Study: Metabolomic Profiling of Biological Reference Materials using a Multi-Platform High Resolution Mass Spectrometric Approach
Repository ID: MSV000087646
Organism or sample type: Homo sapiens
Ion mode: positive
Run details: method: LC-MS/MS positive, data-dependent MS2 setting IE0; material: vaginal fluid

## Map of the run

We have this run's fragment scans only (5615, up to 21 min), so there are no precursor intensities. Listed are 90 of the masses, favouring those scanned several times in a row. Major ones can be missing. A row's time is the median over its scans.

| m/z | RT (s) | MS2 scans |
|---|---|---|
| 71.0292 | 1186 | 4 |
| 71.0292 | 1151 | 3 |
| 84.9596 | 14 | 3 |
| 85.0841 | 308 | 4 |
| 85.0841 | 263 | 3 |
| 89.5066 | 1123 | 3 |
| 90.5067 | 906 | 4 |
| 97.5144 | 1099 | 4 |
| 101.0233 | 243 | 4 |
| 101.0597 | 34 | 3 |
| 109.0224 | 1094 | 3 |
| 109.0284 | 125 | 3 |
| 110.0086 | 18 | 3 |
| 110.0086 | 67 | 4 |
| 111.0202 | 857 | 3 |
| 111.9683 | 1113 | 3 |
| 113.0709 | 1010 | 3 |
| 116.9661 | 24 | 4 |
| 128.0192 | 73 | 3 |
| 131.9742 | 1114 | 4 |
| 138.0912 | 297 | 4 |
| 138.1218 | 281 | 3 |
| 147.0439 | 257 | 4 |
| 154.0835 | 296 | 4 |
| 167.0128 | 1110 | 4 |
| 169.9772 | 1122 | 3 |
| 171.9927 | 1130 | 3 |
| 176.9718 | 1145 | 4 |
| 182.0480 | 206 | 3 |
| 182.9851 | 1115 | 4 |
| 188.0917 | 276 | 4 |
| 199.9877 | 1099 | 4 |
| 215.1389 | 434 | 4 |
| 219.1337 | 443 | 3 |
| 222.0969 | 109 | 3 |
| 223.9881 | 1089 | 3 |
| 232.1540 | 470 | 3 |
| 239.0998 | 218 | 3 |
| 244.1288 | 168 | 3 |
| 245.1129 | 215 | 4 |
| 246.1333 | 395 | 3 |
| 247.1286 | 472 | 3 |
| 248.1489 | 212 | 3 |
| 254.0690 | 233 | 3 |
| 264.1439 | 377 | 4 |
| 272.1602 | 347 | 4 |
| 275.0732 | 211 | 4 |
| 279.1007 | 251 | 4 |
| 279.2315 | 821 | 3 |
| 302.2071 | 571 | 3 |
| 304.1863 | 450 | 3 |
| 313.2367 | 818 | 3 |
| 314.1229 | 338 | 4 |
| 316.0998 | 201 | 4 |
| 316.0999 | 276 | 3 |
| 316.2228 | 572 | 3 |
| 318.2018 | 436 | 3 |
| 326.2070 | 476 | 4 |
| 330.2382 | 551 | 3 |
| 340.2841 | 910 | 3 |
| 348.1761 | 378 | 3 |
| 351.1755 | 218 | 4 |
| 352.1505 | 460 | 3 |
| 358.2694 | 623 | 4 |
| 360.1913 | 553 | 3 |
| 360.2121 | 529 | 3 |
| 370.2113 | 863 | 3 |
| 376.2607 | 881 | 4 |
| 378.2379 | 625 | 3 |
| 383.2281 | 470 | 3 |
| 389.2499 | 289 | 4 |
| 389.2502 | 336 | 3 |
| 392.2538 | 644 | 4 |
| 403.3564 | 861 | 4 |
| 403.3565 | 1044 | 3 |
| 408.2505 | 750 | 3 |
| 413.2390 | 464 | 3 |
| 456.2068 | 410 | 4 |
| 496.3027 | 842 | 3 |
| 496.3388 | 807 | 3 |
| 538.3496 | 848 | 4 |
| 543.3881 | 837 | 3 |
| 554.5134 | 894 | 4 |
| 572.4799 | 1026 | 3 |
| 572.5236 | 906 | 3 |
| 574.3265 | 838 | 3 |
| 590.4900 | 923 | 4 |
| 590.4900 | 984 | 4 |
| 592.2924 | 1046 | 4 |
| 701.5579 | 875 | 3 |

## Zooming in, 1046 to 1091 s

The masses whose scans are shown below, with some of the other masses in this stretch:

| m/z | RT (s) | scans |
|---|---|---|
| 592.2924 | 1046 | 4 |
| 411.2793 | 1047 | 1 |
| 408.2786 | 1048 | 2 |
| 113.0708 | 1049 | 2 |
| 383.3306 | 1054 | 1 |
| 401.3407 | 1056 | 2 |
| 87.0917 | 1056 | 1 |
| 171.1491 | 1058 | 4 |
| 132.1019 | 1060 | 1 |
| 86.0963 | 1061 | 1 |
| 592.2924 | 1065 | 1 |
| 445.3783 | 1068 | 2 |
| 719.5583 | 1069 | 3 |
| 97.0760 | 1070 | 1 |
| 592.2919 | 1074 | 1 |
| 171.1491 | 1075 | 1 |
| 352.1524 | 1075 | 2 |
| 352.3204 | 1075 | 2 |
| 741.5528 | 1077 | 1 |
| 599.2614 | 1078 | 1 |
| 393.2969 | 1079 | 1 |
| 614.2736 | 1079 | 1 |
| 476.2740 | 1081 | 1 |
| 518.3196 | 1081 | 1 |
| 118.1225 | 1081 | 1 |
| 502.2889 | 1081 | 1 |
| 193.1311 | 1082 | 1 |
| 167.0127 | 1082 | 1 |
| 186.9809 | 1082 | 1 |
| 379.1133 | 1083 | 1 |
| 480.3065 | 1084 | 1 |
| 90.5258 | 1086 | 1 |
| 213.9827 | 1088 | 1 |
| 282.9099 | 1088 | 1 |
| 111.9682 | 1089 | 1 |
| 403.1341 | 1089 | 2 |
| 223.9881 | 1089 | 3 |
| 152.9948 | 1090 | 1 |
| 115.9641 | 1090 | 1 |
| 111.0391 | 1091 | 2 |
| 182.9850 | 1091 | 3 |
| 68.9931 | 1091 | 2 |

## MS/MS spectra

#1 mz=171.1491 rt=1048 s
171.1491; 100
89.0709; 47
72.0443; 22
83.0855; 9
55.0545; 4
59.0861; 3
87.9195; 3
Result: Ion C9H19N2O+, likely [M+H]+ of C9H18N2O; structure open. Confidence 0.90.
Chance of each structure for C9H18N2O [M+H]+: 3-Cyclohexyl-1,1-dimethylurea, CN(C)C(=O)NC1CCCCC1, p=0.28 | none of these, p=0.72

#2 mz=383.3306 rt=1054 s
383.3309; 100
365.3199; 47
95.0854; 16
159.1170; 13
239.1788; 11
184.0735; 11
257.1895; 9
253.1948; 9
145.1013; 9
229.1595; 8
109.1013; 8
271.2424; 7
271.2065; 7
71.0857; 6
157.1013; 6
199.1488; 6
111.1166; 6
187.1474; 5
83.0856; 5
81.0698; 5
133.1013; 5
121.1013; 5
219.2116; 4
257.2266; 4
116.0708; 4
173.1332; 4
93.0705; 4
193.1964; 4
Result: Composition C27H43O+; not identified further. Confidence 1.00. Class: Steroids and steroid derivatives.

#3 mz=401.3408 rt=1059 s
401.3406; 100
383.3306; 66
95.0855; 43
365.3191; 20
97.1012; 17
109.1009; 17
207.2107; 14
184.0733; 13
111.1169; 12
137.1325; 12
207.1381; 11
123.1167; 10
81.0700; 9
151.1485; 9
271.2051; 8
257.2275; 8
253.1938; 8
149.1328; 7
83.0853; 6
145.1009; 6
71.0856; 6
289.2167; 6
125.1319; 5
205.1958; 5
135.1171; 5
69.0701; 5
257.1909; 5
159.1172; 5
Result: Composition C27H45O2+; not identified further. Confidence 1.00.

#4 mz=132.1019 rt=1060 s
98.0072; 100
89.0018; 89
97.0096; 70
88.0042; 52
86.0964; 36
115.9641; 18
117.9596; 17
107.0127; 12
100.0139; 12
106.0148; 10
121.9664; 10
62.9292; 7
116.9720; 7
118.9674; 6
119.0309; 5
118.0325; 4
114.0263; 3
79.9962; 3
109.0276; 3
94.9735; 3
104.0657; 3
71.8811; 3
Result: Neutral losses: CH2O2 to 86.0964. Ion C6H14NO2+, likely [M+H]+ of C6H13NO2; structure open. Some main peaks are unassigned, so the spectrum may be mixed.

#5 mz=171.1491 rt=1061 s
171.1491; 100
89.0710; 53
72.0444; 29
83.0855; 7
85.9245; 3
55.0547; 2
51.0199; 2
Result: Ion C9H19N2O+, likely [M+H]+ of C9H18N2O; structure open. Confidence 0.90.
Chance of each structure for C9H18N2O [M+H]+: 3-Cyclohexyl-1,1-dimethylurea, CN(C)C(=O)NC1CCCCC1, p=0.28 | none of these, p=0.72

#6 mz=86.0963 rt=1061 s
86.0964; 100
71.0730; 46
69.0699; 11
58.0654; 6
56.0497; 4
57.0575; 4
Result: Composition C5H12N+; not identified further. May be an in-source fragment. Confidence 0.94.

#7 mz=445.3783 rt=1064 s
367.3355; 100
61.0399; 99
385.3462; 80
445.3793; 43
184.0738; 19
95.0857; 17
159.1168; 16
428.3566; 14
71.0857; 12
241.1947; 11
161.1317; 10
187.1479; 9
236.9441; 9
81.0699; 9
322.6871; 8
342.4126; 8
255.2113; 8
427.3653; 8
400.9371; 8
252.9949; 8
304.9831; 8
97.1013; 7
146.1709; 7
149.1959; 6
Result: Ion C28H49N2O2+, likely [M+H]+ of C28H48N2O2; structure open. Confidence 0.91. Class: Steroids and steroid derivatives.

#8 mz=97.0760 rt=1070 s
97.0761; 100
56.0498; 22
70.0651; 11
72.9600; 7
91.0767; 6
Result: Composition C5H9N2+; not identified further. Confidence 0.99.

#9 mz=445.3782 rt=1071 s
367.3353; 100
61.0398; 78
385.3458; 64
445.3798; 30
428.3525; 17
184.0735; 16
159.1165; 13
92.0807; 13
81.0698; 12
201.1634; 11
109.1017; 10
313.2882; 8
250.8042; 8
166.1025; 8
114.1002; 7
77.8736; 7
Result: Ion C28H49N2O2+, likely [M+H]+ of C28H48N2O2; structure open. Confidence 0.90. Class: Steroids and steroid derivatives.

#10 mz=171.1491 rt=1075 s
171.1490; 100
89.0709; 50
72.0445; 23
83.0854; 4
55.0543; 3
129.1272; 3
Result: Ion C9H19N2O+, likely [M+H]+ of C9H18N2O; structure open. Confidence 0.90.
Chance of each structure for C9H18N2O [M+H]+: 3-Cyclohexyl-1,1-dimethylurea, CN(C)C(=O)NC1CCCCC1, p=0.28 | none of these, p=0.72

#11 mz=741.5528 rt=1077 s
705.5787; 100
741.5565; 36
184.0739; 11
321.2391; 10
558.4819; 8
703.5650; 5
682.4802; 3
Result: Composition C39H79N2NaO7P+; not identified further. A better scan would help confirm this. Some main peaks are unassigned, so the spectrum may be mixed.

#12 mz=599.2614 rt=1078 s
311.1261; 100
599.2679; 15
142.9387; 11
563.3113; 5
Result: Ranked ion formulas (unconfirmed): C30H48O6PS2+ 0.67. Top candidate: [M+H]+ of C30H47O6PS2. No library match.

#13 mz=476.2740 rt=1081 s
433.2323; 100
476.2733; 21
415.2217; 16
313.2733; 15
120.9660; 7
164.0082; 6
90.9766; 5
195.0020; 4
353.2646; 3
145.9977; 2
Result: LPE 16:0, C21H44NO7P, [M+Na]+ (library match).

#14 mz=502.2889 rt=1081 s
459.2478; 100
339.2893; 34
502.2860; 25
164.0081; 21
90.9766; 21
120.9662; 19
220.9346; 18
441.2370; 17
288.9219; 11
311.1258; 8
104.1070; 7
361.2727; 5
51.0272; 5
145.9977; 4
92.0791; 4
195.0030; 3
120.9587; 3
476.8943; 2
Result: Tentative: LPE 18:1 (C23H46NO7P, [M+Na]+). Compound class: lysophosphatidylethanolamine.

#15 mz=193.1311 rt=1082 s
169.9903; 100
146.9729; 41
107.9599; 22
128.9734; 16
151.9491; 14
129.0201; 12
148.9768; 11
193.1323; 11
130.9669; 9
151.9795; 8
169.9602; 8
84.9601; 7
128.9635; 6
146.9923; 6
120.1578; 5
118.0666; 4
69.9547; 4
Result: Ion formula probably C9H18N2NaO+. Another ion of the same compound would help confirm this. Some main peaks are unassigned, so the spectrum may be mixed.

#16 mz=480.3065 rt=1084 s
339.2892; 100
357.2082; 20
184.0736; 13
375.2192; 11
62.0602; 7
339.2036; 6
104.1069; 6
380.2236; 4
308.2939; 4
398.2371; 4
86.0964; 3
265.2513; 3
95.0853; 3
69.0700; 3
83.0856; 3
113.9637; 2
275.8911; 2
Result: Comes out with scan 14, and together they fit one molecule, C23H46NO7P, as [M+Na]+ there and [M+H]+ here. So this ion is probably C23H47NO7P+.

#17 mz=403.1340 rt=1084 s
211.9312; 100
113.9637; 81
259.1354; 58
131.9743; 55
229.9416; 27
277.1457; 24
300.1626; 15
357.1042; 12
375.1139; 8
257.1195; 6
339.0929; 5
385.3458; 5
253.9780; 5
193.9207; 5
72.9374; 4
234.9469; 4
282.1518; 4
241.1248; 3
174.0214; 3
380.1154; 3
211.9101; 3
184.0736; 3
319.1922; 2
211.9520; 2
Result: Reads as iron adduct ion (FeC16H31N2O4S+). Confidence 0.83.

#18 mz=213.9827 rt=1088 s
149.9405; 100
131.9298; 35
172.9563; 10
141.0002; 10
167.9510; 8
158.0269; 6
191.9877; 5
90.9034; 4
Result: Reads as inorganic or metal-containing ion. Confidence 0.80.

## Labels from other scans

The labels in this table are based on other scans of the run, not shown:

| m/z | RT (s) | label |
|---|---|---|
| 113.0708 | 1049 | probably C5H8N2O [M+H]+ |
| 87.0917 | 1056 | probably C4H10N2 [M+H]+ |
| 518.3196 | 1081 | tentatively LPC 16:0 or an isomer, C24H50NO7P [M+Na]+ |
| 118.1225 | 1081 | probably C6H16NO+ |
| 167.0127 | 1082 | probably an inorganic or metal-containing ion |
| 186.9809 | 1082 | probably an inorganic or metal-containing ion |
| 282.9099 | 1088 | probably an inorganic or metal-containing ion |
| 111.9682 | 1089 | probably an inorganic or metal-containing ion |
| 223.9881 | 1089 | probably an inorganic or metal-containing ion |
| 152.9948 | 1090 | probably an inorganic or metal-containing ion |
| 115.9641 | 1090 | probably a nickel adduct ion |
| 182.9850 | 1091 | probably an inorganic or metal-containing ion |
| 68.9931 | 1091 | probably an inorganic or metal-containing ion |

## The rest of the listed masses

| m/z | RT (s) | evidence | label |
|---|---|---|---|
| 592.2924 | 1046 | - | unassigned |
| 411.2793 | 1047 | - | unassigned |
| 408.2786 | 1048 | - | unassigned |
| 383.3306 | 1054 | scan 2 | C27H43O+ |
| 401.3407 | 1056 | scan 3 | C27H45O2+ |
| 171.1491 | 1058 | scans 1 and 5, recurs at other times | probably C9H18N2O [M+H]+ (perhaps background, or a peak's tail) |
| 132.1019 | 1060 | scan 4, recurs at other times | probably C6H13NO2 [M+H]+ (the spectrum may be mixed) (perhaps background, or a peak's tail) |
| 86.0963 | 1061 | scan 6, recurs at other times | probably C5H12N+ (perhaps background, or a peak's tail) |
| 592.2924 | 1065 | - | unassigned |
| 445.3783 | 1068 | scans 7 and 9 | probably C28H48N2O2 [M+H]+ |
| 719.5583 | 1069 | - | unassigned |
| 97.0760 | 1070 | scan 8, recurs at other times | C5H9N2+ (perhaps background, or a peak's tail) |
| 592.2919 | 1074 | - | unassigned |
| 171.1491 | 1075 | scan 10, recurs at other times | probably C9H18N2O [M+H]+ (perhaps background, or a peak's tail) |
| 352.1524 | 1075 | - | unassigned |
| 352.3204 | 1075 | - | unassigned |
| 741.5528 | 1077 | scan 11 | probably C39H79N2NaO7P+ (the spectrum may be mixed) |
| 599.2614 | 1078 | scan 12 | unassigned |
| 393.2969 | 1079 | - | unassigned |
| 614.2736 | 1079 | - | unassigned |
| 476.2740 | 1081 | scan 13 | putatively LPE 16:0, C21H44NO7P [M+Na]+ |
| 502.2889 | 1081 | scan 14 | tentatively LPE 18:1 or an isomer, C23H46NO7P [M+Na]+ |
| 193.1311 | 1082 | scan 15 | tentatively C9H18N2NaO+ (the spectrum may be mixed) |
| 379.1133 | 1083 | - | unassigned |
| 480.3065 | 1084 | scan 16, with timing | probably [M+H]+ of the molecule that gives 502.2889 (tentatively LPE 18:1 or an isomer) |
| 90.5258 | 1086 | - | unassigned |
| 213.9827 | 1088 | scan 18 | probably an inorganic or metal-containing ion |
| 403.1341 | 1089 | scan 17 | probably an iron adduct ion |
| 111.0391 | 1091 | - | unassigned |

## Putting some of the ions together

- At 1081 s, 2 masses probably come from one molecule, tentatively LPE 18:1 or an isomer (C23H46NO7P): 502.2889 [M+Na]+ and 480.3065 [M+H]+.